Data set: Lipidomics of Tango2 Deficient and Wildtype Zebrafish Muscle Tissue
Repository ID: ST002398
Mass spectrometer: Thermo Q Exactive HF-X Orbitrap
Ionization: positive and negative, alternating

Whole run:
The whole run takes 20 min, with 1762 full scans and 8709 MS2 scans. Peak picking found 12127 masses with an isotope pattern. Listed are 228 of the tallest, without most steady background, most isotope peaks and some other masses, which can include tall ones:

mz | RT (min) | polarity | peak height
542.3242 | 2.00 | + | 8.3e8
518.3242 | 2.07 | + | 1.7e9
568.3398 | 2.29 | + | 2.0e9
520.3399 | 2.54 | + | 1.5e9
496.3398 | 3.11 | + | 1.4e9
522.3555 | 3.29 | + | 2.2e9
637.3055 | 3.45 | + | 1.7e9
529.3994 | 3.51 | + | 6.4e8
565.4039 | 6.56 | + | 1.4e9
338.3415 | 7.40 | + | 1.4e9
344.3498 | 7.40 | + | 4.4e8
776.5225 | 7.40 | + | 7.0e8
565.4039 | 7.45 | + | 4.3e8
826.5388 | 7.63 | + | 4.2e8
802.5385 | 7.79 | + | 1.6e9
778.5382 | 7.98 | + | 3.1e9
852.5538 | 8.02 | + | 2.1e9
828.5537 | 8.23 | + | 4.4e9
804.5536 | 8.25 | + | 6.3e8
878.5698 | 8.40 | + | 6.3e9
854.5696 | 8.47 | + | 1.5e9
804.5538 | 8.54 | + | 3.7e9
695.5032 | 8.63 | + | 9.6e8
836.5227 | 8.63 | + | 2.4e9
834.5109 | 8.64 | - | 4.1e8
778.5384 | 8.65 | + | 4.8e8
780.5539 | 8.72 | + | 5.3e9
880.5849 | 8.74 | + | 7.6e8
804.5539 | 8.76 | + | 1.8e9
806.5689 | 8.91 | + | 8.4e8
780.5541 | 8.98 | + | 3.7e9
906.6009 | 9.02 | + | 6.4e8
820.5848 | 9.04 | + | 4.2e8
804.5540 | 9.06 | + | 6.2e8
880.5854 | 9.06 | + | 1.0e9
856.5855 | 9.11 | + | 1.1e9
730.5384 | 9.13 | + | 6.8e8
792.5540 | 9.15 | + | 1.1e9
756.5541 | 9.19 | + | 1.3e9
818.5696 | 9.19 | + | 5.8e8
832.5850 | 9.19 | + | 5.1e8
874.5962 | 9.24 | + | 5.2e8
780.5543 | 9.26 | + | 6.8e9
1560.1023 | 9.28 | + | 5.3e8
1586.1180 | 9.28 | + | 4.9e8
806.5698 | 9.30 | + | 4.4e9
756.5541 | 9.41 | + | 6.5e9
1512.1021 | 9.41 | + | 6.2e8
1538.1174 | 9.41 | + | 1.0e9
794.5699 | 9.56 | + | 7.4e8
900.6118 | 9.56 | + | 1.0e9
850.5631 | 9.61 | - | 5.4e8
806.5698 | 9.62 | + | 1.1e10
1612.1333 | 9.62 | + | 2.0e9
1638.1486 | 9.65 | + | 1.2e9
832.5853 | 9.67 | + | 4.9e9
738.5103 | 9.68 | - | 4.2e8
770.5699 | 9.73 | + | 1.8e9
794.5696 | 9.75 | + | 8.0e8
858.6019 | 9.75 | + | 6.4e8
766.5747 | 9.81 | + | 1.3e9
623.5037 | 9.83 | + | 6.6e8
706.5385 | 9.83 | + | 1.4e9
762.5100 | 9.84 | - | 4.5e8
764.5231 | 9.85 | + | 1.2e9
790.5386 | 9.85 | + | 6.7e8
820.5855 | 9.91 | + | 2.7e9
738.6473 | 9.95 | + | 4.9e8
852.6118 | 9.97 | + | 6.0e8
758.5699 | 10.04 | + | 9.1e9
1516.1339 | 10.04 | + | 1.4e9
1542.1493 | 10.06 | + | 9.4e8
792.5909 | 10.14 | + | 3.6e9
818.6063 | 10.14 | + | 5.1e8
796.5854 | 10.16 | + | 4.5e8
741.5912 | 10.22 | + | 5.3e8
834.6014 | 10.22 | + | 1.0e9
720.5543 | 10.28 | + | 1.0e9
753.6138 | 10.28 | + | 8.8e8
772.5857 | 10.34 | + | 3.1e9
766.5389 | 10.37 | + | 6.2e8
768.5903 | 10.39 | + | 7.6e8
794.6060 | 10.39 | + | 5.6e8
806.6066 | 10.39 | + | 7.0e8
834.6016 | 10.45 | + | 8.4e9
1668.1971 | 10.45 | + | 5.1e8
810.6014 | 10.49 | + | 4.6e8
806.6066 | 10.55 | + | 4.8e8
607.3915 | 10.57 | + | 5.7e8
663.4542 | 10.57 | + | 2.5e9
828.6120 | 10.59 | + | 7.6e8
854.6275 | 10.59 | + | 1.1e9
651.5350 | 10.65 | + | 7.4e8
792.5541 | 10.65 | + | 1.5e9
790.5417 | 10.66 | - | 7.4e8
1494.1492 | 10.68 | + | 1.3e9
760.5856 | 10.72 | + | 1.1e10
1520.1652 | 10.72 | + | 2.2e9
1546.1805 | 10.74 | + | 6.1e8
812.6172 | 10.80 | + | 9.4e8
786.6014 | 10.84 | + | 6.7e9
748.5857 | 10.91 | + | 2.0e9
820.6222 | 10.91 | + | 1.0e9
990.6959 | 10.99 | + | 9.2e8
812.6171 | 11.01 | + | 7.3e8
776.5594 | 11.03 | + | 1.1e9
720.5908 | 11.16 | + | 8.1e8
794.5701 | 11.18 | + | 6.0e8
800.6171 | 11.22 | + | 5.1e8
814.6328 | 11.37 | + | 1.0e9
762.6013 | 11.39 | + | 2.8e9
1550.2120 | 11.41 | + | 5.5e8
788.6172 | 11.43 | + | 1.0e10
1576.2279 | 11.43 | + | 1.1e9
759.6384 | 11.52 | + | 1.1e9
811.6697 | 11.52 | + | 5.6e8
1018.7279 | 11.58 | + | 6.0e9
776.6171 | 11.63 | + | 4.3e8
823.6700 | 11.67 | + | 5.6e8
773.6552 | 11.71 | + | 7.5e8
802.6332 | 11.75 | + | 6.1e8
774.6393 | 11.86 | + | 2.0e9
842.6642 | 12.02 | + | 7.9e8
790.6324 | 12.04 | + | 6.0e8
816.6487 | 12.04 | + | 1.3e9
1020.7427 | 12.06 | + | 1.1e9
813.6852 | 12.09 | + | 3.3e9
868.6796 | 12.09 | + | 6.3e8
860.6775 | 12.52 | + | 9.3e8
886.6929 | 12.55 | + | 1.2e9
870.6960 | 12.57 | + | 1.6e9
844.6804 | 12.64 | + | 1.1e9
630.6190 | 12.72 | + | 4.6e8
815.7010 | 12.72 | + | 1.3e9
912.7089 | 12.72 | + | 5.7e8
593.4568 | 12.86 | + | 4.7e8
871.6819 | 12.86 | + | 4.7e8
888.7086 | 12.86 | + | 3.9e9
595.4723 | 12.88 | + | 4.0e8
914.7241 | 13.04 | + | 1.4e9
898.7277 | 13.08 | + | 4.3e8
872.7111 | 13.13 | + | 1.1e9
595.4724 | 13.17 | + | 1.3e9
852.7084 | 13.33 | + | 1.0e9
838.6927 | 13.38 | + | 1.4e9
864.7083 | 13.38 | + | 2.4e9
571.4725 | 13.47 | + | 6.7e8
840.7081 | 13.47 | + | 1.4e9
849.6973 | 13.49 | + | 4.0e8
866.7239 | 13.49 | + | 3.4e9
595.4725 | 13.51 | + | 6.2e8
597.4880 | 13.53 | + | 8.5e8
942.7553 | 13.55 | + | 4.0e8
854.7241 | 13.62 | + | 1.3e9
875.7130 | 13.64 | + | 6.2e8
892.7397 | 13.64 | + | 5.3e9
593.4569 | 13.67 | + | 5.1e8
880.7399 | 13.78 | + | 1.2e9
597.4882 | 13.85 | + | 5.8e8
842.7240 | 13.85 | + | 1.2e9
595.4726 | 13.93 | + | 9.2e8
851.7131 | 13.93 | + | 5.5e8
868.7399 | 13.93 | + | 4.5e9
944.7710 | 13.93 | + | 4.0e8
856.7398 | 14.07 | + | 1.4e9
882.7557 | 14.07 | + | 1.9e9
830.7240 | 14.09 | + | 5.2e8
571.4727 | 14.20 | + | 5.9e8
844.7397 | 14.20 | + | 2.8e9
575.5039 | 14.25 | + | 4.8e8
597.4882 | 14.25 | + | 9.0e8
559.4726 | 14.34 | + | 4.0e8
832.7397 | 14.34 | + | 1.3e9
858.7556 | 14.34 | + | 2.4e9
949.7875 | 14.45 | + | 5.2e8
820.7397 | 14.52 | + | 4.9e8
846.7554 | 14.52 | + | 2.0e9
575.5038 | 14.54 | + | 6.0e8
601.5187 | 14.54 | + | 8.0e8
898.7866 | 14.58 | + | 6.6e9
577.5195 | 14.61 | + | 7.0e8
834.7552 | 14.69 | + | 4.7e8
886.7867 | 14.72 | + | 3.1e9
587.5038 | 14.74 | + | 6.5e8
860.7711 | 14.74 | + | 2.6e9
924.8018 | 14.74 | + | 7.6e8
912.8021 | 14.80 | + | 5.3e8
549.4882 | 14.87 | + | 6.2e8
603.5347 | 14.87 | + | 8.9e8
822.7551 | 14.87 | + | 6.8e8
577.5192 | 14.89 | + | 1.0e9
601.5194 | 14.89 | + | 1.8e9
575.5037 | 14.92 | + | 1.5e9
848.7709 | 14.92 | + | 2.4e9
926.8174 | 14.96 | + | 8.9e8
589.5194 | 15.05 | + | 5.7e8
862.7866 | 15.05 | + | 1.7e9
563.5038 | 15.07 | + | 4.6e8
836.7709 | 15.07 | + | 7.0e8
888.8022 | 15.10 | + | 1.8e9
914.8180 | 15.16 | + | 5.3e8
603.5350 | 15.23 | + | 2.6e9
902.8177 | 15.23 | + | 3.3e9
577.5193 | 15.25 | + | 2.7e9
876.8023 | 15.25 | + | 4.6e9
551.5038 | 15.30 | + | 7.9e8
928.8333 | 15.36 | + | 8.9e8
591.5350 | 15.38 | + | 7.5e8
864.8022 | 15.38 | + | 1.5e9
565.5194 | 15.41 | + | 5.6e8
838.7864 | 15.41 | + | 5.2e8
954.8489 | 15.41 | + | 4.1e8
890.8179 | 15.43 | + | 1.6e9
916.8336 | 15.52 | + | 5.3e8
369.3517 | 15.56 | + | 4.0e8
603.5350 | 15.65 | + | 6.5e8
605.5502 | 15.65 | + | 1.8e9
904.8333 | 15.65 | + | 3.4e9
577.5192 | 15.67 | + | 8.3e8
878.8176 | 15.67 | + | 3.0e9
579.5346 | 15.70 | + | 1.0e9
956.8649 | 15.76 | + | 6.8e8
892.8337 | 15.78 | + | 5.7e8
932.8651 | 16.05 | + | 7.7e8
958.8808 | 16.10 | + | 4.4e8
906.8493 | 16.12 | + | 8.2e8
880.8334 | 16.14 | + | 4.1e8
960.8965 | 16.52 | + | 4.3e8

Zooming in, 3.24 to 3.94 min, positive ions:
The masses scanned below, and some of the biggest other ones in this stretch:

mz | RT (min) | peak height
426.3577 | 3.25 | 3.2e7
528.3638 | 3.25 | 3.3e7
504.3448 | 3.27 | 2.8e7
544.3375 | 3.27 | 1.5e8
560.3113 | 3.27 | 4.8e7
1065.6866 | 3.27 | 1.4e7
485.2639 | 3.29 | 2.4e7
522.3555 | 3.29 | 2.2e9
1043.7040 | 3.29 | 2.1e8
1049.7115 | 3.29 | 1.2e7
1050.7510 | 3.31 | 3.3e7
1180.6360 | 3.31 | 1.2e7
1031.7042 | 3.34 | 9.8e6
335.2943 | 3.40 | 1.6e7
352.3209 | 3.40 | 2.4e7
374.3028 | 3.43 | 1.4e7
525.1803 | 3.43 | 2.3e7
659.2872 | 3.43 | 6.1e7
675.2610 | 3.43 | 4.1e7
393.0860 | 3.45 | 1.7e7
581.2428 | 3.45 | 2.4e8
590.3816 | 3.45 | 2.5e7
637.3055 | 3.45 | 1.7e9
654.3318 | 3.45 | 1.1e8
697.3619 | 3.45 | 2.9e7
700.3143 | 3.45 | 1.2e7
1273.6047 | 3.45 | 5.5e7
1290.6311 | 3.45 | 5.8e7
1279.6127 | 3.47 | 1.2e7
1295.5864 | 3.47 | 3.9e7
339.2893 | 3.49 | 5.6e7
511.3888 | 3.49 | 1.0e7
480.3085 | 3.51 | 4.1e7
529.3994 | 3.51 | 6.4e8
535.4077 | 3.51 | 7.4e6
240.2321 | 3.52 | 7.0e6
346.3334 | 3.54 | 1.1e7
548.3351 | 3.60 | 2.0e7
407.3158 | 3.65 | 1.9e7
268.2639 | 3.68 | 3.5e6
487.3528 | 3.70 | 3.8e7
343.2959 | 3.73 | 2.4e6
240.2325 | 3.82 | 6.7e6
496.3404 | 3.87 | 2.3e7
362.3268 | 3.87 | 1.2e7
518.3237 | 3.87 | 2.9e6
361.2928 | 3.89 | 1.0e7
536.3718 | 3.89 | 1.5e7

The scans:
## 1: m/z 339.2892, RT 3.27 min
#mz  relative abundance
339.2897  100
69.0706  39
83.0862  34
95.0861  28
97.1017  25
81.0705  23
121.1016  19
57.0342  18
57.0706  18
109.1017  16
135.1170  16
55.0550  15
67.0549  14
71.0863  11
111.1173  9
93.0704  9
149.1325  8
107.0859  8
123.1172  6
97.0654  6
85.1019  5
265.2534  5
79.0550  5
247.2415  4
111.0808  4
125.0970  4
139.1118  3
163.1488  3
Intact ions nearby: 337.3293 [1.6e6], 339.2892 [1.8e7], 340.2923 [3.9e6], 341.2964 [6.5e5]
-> Ion formula C21H39O3+; adduct and structure open. Class: Glycerolipids.
Assigned peaks: 55.0550 C4H7+; 57.0342 C3H5O+; 57.0706 C4H9+; 67.0549 C5H7+; 69.0706 C5H9+; 71.0863 C5H11+; 79.0550 C6H7+; 81.0705 C6H9+; 83.0862 C6H11+; 85.1019 C6H13+; 93.0704 C7H9+; 95.0861 C7H11+; 97.0654 C6H9O+; 97.1017 C7H13+; 107.0859 C8H11+; 109.1017 C8H13+; 111.0808 C7H11O+; 111.1173 C8H15+; 121.1016 C9H13+; 123.1172 C9H15+; 125.0970 C8H13O+; 135.1170 C10H15+; 139.1118 C9H15O+; 149.1325 C11H17+; 163.1488 C12H19+; 265.2534 C18H33O+ loss of C3H6O2; 339.2897 precursor

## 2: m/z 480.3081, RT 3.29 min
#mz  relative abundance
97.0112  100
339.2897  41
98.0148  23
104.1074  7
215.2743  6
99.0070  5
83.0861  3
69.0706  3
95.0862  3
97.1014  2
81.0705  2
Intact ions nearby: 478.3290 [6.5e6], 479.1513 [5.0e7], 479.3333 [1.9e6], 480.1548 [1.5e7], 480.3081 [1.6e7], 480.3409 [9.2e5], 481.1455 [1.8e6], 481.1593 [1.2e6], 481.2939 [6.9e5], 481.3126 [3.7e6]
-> LPE 18:1, C23H46NO7P, [M+H]+; lysophosphatidylethanolamine by its class-specific fragments.
Assigned peaks: 339.2897 C21H39O3+

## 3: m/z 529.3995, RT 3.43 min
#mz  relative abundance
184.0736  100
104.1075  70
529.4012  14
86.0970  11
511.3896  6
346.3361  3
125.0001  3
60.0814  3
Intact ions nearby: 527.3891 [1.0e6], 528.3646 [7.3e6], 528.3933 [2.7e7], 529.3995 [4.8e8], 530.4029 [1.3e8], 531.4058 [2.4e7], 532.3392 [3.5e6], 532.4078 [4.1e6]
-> Tentative formulas, best first: C32H53N2O4+, score 0.69; C25H58N2O7P+, score 0.29. Under C32H53N2O4+: fragments: 511.3896 C32H51N2O3+, 104.1075 C5H14NO+, 86.0970 C5H12N+. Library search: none.

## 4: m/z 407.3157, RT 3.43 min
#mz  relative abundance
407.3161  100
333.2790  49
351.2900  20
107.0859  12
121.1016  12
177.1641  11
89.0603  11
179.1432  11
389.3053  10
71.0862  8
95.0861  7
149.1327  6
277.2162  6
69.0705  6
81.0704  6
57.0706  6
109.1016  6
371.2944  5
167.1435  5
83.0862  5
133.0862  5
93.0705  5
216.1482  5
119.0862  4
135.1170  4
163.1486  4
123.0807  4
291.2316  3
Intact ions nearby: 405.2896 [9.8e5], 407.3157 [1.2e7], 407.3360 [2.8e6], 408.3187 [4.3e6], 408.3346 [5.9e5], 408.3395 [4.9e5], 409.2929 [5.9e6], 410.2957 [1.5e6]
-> Ion formula C25H43O4+; adduct and structure open.
Assigned peaks: 57.0706 C4H9+; 69.0705 C5H9+; 71.0862 C5H11+; 81.0704 C6H9+; 83.0862 C6H11+; 93.0705 C7H9+; 95.0861 C7H11+; 107.0859 C8H11+; 109.1016 C8H13+; 119.0862 C9H11+; 121.1016 C9H13+; 123.0807 C8H11O+; 135.1170 C10H15+; 149.1327 C11H17+; 163.1486 C12H19+; 167.1435 C11H19O+; 177.1641 C13H21+; 179.1432 C12H19O+; 277.2162 C18H29O2+; 333.2790 C22H37O2+ loss of C3H6O2; 351.2900 C22H39O3+ loss of C3H4O; 371.2944 C25H39O2+ loss of 2 H2O; 389.3053 C25H41O3+ loss of H2O; 407.3161 precursor

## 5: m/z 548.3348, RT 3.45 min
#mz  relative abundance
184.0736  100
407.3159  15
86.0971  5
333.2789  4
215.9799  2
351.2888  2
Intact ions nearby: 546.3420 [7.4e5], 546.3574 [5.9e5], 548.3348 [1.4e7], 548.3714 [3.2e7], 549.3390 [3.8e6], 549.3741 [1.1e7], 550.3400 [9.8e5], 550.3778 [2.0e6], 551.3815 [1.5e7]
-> Ion formula C27H51NO8P+; adduct and structure open. Class: Glycerophospholipids.
Assigned peaks: 86.0971 C5H12N+; 184.0736 C5H15NO4P+; 407.3159 C25H43O4+

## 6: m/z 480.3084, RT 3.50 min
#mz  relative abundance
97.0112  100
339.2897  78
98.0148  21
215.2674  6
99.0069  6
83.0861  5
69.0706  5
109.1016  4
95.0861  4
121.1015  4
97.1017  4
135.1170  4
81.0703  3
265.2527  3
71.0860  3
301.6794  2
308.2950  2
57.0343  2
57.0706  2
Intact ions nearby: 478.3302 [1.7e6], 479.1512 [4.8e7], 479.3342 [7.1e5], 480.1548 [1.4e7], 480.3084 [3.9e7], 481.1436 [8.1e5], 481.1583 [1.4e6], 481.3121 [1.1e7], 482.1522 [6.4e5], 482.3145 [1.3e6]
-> Fragments are those of a lysophosphatidylethanolamine. Mass fits LPE 18:1, C23H46NO7P, as [M+H]+.
Assigned peaks: 69.0706 C5H9+; 83.0861 C6H11+; 95.0861 C7H11+; 109.1016 C8H13+; 121.1015 C9H13+; 339.2897 C21H39O3+

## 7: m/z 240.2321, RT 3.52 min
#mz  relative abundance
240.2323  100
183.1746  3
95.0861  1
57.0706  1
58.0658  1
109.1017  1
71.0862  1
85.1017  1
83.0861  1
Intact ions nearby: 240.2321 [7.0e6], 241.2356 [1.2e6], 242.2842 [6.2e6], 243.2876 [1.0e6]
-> Ion formula C15H30NO+; adduct and structure open.
Assigned peaks: 57.0706 C4H9+; 58.0658 C3H8N+; 71.0862 C5H11+; 83.0861 C6H11+; 85.1017 C6H13+; 95.0861 C7H11+; 109.1017 C8H13+; 183.1746 C12H23O+ loss of C3H7N; 240.2323 precursor

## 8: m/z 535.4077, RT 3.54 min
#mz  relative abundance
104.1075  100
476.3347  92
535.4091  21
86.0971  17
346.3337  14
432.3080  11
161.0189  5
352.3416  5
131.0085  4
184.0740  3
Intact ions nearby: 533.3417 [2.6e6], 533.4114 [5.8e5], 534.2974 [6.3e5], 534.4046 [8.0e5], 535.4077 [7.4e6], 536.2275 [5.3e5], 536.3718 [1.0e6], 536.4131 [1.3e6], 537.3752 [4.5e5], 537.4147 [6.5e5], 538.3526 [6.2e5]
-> Losses from the precursor: C3H9N to 476.3347. Low-mass fragments fit 104.1075 C5H14NO+, 86.0971 C5H12N+. Possible markers: 104.1075 (choline). No confident formula. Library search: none.

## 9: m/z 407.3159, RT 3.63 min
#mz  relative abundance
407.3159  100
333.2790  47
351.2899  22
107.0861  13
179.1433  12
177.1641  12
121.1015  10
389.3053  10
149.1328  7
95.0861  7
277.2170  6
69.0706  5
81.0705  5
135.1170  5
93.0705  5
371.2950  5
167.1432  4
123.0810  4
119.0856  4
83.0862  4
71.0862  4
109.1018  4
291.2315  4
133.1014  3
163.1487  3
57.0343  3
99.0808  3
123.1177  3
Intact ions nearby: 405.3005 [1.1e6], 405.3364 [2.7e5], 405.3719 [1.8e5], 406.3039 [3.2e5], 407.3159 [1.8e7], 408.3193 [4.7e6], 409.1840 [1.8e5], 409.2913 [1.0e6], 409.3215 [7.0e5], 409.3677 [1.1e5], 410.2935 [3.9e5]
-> Ion formula C25H43O4+; adduct and structure open.
Assigned peaks: 57.0343 C3H5O+; 69.0706 C5H9+; 71.0862 C5H11+; 81.0705 C6H9+; 83.0862 C6H11+; 93.0705 C7H9+; 95.0861 C7H11+; 99.0808 C6H11O+; 107.0861 C8H11+; 109.1018 C8H13+; 119.0856 C9H11+; 121.1015 C9H13+; 123.0810 C8H11O+; 123.1177 C9H15+; 133.1014 C10H13+; 135.1170 C10H15+; 149.1328 C11H17+; 163.1487 C12H19+; 167.1432 C11H19O+; 177.1641 C13H21+; 179.1433 C12H19O+; 277.2170 C18H29O2+; 333.2790 C22H37O2+ loss of C3H6O2; 351.2899 C22H39O3+ loss of C3H4O; 371.2950 C25H39O2+ loss of 2 H2O; 389.3053 C25H41O3+ loss of H2O; 407.3159 precursor

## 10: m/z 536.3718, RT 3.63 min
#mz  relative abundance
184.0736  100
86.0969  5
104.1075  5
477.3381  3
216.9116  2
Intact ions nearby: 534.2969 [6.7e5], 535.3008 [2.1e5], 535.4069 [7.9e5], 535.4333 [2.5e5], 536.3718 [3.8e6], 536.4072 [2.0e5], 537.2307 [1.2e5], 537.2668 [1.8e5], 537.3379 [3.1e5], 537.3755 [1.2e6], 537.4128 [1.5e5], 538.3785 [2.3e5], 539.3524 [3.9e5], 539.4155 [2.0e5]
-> [M+H]+ of LPC 19:1, C27H54NO7P (rule-based lipid annotation).
Assigned peaks: 86.0969 C5H12N+; 104.1075 C5H14NO+; 184.0736 C5H15NO4P+

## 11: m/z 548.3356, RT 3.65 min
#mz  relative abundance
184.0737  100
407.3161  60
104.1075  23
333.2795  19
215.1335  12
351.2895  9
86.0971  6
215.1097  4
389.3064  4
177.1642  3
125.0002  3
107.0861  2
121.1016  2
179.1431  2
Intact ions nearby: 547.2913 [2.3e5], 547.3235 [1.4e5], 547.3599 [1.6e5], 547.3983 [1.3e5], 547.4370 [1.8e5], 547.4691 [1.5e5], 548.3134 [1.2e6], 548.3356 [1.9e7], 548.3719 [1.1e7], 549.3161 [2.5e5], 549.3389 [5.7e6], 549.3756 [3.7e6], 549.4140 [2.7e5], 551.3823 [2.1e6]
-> Ion formula C27H51NO8P+; adduct and structure open. Class: Glycerophospholipids.
Assigned peaks: 86.0971 C5H12N+; 104.1075 C5H14NO+; 184.0737 C5H15NO4P+; 333.2795 C22H37O2+; 351.2895 C22H39O3+; 407.3161 C25H43O4+

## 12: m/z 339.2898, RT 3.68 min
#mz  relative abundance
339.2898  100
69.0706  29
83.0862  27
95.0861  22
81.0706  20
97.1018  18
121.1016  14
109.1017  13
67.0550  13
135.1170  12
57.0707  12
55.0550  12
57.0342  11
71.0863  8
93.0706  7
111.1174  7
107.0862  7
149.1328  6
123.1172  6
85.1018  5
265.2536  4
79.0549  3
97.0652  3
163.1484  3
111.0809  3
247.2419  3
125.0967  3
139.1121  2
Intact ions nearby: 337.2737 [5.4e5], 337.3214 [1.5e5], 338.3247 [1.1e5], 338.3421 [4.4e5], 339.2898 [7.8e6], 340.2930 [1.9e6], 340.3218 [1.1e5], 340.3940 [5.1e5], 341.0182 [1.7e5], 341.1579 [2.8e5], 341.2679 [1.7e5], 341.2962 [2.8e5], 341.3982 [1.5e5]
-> Ion formula C21H39O3+; adduct and structure open. Class: Glycerolipids.
Assigned peaks: 55.0550 C4H7+; 57.0342 C3H5O+; 57.0707 C4H9+; 67.0550 C5H7+; 69.0706 C5H9+; 71.0863 C5H11+; 79.0549 C6H7+; 81.0706 C6H9+; 83.0862 C6H11+; 85.1018 C6H13+; 93.0706 C7H9+; 95.0861 C7H11+; 97.0652 C6H9O+; 97.1018 C7H13+; 107.0862 C8H11+; 109.1017 C8H13+; 111.0809 C7H11O+; 111.1174 C8H15+; 121.1016 C9H13+; 123.1172 C9H15+; 125.0967 C8H13O+; 135.1170 C10H15+; 139.1121 C9H15O+; 149.1328 C11H17+; 163.1484 C12H19+; 265.2536 C18H33O+ loss of C3H6O2; 339.2898 precursor

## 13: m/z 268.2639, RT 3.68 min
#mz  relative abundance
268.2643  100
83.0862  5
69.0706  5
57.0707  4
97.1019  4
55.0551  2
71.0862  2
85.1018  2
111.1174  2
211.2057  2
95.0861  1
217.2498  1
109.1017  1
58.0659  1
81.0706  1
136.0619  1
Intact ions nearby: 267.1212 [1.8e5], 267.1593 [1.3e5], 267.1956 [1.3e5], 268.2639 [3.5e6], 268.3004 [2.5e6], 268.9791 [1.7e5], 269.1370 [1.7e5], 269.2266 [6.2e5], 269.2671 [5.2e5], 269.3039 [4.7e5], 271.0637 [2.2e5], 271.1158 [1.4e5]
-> Ion formula C17H34NO+; adduct and structure open.
Assigned peaks: 55.0551 C4H7+; 57.0707 C4H9+; 58.0659 C3H8N+; 69.0706 C5H9+; 71.0862 C5H11+; 81.0706 C6H9+; 83.0862 C6H11+; 85.1018 C6H13+; 95.0861 C7H11+; 97.1019 C7H13+; 109.1017 C8H13+; 111.1174 C8H15+; 211.2057 C14H27O+ loss of C3H7N; 268.2643 precursor

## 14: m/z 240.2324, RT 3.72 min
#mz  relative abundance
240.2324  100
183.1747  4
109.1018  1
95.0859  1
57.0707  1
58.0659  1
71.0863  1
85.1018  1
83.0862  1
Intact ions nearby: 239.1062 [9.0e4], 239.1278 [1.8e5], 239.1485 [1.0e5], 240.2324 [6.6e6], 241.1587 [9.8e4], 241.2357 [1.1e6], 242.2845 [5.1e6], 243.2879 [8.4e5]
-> Ion formula C15H30NO+; adduct and structure open. Possibly formed in the source.
Assigned peaks: 57.0707 C4H9+; 58.0659 C3H8N+; 71.0863 C5H11+; 83.0862 C6H11+; 85.1018 C6H13+; 95.0859 C7H11+; 109.1018 C8H13+; 183.1747 C12H23O+ loss of C3H7N; 240.2324 precursor

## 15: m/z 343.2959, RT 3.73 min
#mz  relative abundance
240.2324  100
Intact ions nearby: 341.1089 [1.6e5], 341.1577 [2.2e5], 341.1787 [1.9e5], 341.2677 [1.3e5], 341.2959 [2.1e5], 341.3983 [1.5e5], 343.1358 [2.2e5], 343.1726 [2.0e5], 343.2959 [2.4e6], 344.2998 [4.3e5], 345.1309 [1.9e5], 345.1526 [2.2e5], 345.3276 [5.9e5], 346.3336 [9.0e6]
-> Ion formula C19H39N2O3+; adduct and structure open. Class: Carboxylic acids and derivatives.
Assigned peaks: 240.2324 C15H30NO+

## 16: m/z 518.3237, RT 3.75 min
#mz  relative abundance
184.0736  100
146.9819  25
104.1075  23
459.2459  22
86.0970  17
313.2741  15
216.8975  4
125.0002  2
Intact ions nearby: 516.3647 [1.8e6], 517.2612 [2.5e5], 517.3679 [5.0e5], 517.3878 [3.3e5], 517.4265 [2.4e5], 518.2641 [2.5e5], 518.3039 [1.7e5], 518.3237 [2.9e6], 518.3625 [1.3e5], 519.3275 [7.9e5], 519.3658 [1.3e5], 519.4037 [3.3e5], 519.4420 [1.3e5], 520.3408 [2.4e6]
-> Ion formula C24H50NNaO7P+; adduct and structure open. Class: Glycerophospholipids.
Assigned peaks: 86.0970 C5H12N+; 104.1075 C5H14NO+; 146.9819 C2H5NaO4P+; 313.2741 C19H37O3+

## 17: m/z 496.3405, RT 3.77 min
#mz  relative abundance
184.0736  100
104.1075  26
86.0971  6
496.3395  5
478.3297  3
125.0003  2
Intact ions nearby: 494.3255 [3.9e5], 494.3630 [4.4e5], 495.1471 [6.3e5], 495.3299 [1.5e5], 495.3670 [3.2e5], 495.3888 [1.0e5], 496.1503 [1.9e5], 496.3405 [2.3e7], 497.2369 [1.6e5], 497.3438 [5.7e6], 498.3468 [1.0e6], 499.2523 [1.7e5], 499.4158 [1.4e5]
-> lysophosphatidylcholine; LPC 16:0; C24H50NO7P; [M+H]+.
Assigned peaks: 86.0971 C5H12N+; 104.1075 C5H14NO+; 184.0736 C5H15NO4P+; 496.3395 precursor

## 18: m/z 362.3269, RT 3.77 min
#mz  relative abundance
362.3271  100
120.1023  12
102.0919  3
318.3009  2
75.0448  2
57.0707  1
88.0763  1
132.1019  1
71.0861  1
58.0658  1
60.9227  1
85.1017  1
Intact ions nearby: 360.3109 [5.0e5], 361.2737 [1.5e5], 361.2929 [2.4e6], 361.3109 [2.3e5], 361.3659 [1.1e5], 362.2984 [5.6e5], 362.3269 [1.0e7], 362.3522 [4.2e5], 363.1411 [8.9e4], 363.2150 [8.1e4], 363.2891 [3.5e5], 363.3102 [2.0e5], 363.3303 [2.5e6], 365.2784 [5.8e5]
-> Ion formula C20H44NO4+; adduct and structure open. Class: Organonitrogen compounds.
Assigned peaks: 57.0707 C4H9+; 58.0658 C3H8N+; 71.0861 C5H11+; 75.0448 C3H7O2+; 85.1017 C6H13+; 88.0763 C4H10NO+; 102.0919 C5H12NO+; 120.1023 C5H14NO2+; 132.1019 C6H14NO2+; 318.3009 C18H40NO3+ loss of C2H4O; 362.3271 precursor

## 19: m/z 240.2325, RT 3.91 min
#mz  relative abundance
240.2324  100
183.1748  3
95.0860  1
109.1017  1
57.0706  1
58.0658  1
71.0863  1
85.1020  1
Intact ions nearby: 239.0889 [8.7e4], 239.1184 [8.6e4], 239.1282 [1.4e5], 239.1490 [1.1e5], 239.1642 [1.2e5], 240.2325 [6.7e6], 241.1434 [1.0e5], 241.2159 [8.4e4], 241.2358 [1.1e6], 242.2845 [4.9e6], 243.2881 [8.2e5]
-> Ion formula C15H30NO+; adduct and structure open.
Assigned peaks: 57.0706 C4H9+; 58.0658 C3H8N+; 71.0863 C5H11+; 85.1020 C6H13+; 95.0860 C7H11+; 109.1017 C8H13+; 183.1748 C12H23O+ loss of C3H7N; 240.2324 precursor

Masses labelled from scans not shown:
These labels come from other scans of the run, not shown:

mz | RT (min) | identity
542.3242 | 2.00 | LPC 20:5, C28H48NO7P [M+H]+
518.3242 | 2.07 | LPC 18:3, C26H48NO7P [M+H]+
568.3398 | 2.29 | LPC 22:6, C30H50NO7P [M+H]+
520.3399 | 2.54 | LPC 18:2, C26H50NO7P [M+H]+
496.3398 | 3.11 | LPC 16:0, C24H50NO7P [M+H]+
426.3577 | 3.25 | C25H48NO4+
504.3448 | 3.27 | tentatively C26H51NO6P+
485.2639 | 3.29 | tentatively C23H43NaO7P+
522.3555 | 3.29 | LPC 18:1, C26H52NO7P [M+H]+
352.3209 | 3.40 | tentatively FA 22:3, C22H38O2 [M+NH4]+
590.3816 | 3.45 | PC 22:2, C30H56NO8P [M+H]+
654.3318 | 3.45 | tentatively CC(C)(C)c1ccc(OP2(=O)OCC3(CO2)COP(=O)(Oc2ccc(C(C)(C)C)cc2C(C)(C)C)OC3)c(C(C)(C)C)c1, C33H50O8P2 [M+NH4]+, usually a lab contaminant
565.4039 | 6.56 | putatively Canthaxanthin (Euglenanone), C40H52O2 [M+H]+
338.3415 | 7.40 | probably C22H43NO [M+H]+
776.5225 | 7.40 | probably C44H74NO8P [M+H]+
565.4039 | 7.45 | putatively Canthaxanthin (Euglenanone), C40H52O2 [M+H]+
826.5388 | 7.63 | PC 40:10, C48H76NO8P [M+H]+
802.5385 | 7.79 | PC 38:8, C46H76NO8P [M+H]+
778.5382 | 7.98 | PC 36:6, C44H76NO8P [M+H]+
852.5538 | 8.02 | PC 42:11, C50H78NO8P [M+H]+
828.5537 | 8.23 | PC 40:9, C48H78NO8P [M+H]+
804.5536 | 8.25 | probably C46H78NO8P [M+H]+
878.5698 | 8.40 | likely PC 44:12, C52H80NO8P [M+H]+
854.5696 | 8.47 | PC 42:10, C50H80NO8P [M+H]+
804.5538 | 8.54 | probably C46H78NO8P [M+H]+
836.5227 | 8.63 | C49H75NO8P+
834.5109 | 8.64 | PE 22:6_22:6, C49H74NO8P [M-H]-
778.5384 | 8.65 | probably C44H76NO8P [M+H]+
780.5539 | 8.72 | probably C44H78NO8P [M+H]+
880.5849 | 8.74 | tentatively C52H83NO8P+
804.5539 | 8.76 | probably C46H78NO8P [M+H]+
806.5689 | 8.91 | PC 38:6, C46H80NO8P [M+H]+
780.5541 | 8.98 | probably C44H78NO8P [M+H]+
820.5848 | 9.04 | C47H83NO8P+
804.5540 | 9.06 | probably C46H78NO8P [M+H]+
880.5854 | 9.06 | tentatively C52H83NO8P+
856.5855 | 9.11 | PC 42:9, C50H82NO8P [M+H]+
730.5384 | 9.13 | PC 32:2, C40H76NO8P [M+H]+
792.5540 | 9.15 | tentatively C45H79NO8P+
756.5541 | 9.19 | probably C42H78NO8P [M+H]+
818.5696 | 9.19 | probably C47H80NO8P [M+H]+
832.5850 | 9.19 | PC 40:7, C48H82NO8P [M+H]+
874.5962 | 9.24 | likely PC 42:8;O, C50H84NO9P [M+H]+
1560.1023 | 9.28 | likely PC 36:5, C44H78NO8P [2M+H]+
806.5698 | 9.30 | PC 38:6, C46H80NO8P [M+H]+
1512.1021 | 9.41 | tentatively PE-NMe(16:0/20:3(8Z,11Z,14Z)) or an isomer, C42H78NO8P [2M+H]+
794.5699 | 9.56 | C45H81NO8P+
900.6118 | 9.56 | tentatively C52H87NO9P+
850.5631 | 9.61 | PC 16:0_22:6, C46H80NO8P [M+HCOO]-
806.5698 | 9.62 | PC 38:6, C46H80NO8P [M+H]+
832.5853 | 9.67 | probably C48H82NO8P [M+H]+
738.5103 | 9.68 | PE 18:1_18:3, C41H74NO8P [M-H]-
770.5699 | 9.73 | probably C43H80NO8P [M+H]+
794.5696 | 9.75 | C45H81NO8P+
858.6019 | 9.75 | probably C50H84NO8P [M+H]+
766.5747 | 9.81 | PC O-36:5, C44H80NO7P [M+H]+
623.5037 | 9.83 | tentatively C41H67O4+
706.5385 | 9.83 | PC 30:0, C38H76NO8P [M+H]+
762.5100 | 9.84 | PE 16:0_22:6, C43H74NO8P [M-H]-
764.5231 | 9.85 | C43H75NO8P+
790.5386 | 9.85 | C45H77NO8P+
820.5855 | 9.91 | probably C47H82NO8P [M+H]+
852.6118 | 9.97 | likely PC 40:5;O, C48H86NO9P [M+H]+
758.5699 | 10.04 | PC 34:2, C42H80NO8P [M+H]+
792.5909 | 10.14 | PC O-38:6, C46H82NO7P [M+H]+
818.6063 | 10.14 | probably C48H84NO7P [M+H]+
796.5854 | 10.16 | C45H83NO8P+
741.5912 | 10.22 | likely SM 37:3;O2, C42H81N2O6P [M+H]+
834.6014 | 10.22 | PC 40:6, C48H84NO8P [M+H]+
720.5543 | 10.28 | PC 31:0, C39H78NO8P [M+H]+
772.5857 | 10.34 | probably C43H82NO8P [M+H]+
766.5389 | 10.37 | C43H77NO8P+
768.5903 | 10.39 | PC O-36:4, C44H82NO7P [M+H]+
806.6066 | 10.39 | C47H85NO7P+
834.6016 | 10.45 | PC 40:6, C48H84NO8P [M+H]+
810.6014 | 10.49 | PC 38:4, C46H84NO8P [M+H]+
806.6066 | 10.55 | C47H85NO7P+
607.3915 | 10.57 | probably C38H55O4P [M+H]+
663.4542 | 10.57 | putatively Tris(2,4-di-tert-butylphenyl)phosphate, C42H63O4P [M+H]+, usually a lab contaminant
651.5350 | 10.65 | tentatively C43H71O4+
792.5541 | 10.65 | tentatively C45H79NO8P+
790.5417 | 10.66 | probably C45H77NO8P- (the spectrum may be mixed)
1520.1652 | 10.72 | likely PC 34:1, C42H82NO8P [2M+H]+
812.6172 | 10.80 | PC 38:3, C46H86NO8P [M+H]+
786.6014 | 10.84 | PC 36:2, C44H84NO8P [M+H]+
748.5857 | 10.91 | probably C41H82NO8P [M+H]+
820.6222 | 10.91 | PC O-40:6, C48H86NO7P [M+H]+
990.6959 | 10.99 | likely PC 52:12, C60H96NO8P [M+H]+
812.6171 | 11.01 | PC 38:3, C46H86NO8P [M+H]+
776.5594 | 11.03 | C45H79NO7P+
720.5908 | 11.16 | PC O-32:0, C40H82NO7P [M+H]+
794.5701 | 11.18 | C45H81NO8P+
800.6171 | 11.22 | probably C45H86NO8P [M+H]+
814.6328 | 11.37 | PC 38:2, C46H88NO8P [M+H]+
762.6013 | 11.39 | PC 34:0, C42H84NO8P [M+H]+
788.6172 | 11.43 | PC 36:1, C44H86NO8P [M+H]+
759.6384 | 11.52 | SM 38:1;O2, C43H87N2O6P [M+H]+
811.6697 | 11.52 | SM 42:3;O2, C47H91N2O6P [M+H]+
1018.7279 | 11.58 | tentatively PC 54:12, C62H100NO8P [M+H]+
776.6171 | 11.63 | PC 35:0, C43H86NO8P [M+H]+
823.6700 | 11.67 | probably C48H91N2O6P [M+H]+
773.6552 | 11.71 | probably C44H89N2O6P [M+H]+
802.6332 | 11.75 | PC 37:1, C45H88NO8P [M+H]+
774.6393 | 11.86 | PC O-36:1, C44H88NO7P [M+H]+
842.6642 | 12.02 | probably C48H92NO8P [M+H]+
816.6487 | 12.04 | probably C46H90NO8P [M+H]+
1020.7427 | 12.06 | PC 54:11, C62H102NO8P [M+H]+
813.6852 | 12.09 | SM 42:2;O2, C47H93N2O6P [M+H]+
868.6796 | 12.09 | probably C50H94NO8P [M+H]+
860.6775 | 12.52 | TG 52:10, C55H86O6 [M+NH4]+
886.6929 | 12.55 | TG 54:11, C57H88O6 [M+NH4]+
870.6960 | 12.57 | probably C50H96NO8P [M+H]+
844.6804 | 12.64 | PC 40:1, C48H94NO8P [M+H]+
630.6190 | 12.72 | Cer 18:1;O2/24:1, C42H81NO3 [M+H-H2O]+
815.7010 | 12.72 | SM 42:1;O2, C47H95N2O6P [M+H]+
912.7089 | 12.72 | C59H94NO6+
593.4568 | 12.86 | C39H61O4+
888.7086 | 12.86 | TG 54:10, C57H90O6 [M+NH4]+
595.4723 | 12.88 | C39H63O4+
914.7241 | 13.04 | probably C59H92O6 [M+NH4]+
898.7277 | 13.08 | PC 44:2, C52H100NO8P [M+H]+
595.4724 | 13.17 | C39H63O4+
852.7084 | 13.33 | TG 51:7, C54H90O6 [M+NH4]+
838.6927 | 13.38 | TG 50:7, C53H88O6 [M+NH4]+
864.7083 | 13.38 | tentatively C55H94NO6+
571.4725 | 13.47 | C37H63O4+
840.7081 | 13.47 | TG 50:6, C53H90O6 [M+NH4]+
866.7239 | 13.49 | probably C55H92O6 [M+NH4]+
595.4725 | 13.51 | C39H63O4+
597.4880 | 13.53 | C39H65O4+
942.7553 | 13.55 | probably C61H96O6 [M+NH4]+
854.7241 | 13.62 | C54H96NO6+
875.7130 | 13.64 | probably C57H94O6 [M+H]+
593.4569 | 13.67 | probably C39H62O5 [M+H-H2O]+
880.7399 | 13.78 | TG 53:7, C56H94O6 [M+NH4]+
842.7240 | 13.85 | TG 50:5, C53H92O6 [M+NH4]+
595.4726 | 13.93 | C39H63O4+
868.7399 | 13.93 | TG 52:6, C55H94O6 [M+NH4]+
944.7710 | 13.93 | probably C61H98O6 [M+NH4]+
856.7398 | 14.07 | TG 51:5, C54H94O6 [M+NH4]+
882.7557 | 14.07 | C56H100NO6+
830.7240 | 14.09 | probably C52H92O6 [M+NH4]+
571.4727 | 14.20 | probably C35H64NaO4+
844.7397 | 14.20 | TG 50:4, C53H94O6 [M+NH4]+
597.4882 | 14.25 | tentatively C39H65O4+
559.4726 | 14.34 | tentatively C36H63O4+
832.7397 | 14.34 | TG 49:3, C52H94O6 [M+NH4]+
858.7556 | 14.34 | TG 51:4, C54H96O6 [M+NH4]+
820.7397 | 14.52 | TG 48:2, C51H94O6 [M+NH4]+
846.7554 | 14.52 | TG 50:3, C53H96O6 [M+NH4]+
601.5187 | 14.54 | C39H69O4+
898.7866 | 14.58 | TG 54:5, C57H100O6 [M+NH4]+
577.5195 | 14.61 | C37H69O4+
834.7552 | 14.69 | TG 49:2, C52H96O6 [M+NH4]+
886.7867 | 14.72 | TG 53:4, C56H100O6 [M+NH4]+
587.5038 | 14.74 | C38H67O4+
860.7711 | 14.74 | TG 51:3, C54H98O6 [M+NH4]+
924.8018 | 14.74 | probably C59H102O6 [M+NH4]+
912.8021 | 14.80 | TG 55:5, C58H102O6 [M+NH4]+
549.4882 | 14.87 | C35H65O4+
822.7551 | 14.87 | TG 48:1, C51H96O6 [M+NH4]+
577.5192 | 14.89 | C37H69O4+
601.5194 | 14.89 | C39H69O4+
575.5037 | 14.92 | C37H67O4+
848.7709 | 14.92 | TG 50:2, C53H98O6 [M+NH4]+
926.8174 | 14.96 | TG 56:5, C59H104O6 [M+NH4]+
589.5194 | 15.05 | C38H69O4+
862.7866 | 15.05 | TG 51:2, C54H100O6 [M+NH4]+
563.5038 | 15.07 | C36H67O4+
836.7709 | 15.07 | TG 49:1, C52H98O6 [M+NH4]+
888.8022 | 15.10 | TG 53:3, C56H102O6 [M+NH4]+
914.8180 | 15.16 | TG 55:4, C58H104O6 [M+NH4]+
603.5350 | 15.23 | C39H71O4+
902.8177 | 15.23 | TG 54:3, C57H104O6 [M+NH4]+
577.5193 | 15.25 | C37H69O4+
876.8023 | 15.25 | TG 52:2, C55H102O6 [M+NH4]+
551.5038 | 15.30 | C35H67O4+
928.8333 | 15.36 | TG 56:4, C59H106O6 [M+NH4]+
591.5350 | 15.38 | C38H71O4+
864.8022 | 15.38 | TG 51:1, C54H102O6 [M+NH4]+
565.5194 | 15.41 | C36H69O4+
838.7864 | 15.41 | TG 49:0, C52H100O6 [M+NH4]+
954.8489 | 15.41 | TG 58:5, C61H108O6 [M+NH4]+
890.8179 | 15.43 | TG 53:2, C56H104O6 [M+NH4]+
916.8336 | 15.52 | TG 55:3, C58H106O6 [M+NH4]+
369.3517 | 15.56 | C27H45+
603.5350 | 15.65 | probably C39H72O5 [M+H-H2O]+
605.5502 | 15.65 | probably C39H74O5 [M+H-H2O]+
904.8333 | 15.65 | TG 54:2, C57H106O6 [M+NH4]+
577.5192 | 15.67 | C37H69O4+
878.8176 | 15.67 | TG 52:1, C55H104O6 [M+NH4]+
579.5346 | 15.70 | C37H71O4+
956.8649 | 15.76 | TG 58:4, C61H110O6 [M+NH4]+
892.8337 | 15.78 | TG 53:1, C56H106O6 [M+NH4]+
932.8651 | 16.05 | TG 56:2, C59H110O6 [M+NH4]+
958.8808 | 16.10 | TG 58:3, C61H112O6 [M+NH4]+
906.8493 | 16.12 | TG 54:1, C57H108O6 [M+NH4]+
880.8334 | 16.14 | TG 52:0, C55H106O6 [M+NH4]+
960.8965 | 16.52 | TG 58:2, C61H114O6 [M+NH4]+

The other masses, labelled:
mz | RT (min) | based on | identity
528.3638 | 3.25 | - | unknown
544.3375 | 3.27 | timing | probably [M+Na]+ of the molecule that gives 522.3555 (LPC 18:1)
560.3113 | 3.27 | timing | probably [M+K]+ of the molecule that gives 522.3555 (LPC 18:1)
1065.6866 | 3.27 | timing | probably [2M+Na]+ of the molecule that gives 522.3555 (LPC 18:1)
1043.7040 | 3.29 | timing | probably [2M+H]+ of the molecule that gives 522.3555 (LPC 18:1)
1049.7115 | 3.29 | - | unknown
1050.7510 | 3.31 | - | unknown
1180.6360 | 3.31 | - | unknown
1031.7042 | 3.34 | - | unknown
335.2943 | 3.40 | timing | probably [M+H]+ of the molecule that gives 352.3209 (tentatively FA 22:3)
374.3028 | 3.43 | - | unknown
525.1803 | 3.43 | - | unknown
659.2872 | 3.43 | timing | probably [M+Na]+ of the molecule that gives 654.3318 (C33H50O8P2), usually a lab contaminant
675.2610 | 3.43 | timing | probably [M+K]+ of the molecule that gives 654.3318 (C33H50O8P2), usually a lab contaminant
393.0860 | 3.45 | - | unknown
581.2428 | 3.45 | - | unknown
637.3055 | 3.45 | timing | probably [M+H]+ of the molecule that gives 654.3318 (C33H50O8P2), usually a lab contaminant
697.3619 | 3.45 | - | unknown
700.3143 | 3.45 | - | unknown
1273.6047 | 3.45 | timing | probably [2M+H]+ of the molecule that gives 654.3318 (C33H50O8P2), usually a lab contaminant
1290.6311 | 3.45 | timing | probably [2M+NH4]+ of the molecule that gives 654.3318 (C33H50O8P2), usually a lab contaminant
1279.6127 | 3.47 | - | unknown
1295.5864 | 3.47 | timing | probably [2M+Na]+ of the molecule that gives 654.3318 (C33H50O8P2), usually a lab contaminant
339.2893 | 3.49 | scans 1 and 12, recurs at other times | C21H39O3+ (perhaps background, or a peak's tail)
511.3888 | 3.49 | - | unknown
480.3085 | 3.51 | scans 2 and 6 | LPE 18:1, C23H46NO7P [M+H]+
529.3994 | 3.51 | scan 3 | unknown
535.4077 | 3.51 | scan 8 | unknown
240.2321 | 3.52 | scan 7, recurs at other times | C15H30NO+ (perhaps background, or a peak's tail)
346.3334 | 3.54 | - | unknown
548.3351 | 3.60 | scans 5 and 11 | C27H51NO8P+
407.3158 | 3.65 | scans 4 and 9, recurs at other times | C25H43O4+ (perhaps background, or a peak's tail)
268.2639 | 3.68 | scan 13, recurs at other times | C17H34NO+ (perhaps background, or a peak's tail)
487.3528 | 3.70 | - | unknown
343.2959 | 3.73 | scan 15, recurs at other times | C19H39N2O3+ (perhaps background, or a peak's tail)
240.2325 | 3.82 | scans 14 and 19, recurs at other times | C15H30NO+ (perhaps background, or a peak's tail)
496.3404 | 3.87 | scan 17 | LPC 16:0, C24H50NO7P [M+H]+
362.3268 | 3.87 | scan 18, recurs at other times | C20H44NO4+ (perhaps background, or a peak's tail)
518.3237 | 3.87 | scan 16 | C24H50NNaO7P+
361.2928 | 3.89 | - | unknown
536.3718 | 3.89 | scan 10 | LPC 19:1, C27H54NO7P [M+H]+
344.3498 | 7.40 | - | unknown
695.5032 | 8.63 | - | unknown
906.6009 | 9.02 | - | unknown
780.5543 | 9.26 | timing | probably [M+H]+ of the molecule that gives 1560.1023 (likely PC 36:5)
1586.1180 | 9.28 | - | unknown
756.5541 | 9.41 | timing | probably [M+H]+ of the molecule that gives 1512.1021 (tentatively PE-NMe(16:0/20:3(8Z,11Z,14Z)) or an isomer)
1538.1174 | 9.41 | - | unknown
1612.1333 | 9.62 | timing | probably [2M+H]+ of the molecule that gives 806.5698 (PC 38:6)
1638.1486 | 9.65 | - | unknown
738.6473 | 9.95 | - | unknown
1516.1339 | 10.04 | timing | probably [2M+H]+ of the molecule that gives 758.5699 (PC 34:2)
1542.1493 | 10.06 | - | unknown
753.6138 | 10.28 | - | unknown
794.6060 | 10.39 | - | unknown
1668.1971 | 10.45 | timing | probably [2M+H]+ of the molecule that gives 834.6016 (PC 40:6)
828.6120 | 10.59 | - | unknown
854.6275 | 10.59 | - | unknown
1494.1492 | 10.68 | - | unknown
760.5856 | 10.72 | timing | probably [M+H]+ of the molecule that gives 1520.1652 (likely PC 34:1)
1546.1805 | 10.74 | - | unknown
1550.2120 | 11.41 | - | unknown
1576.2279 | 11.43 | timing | probably [2M+H]+ of the molecule that gives 788.6172 (PC 36:1)
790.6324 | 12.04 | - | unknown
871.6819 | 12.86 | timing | probably [M+H]+ of the molecule that gives 888.7086 (TG 54:10)
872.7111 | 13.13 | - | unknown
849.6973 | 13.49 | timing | probably [M+H]+ of the molecule that gives 866.7239 (C55H92O6)
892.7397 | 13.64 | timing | probably [M+NH4]+ of the molecule that gives 875.7130 (C57H94O6)
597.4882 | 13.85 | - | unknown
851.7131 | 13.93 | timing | probably [M+H]+ of the molecule that gives 868.7399 (TG 52:6)
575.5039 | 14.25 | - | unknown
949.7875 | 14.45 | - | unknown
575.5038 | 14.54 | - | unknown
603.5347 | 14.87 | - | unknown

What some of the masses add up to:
- At 3.29 min, 5 masses probably come from one molecule, LPC 18:1 (C26H52NO7P): 522.3555 [M+H]+, 544.3375 [M+Na]+, 560.3113 [M+K]+, 1043.7040 [2M+H]+ and 1065.6866 [2M+Na]+.
- At 3.40 min, 2 masses probably come from one molecule, tentatively FA 22:3 (C22H38O2): 352.3209 [M+NH4]+ and 335.2943 [M+H]+.
- At 3.45 min, 7 masses probably come from one molecule, tentatively CC(C)(C)c1ccc(OP2(=O)OCC3(CO2)COP(=O)(Oc2ccc(C(C)(C)C)cc2C(C)(C)C)OC3)c(C(C)(C)C)c1 (C33H50O8P2), usually a lab contaminant: 654.3318 [M+NH4]+, 637.3055 [M+H]+, 659.2872 [M+Na]+, 675.2610 [M+K]+, 1273.6047 [2M+H]+, 1295.5864 [2M+Na]+ and 1290.6311 [2M+NH4]+.
- At 9.28 min, 2 masses probably come from one molecule, likely PC 36:5 (C44H78NO8P): 1560.1023 [2M+H]+ and 780.5543 [M+H]+.
- At 9.41 min, 2 masses probably come from one molecule, tentatively PE-NMe(16:0/20:3(8Z,11Z,14Z)) or an isomer (C42H78NO8P): 1512.1021 [2M+H]+ and 756.5541 [M+H]+.
- At 9.62 min, 2 masses probably come from one molecule, PC 38:6 (C46H80NO8P): 806.5698 [M+H]+ and 1612.1333 [2M+H]+.
- At 10.04 min, 2 masses probably come from one molecule, PC 34:2 (C42H80NO8P): 758.5699 [M+H]+ and 1516.1339 [2M+H]+.
- At 10.45 min, 2 masses probably come from one molecule, PC 40:6 (C48H84NO8P): 834.6016 [M+H]+ and 1668.1971 [2M+H]+.
- At 10.72 min, 2 masses probably come from one molecule, likely PC 34:1 (C42H82NO8P): 1520.1652 [2M+H]+ and 760.5856 [M+H]+.
- At 11.43 min, 2 masses probably come from one molecule, PC 36:1 (C44H86NO8P): 788.6172 [M+H]+ and 1576.2279 [2M+H]+.
- At 12.86 min, 2 masses probably come from one molecule, TG 54:10 (C57H90O6): 888.7086 [M+NH4]+ and 871.6819 [M+H]+.
- At 13.49 min, 2 masses probably come from one molecule, C55H92O6: 866.7239 [M+NH4]+ and 849.6973 [M+H]+.
- At 13.64 min, 2 masses probably come from one molecule, C57H94O6: 875.7130 [M+H]+ and 892.7397 [M+NH4]+.
- At 13.93 min, 2 masses probably come from one molecule, TG 52:6 (C55H94O6): 868.7399 [M+NH4]+ and 851.7131 [M+H]+.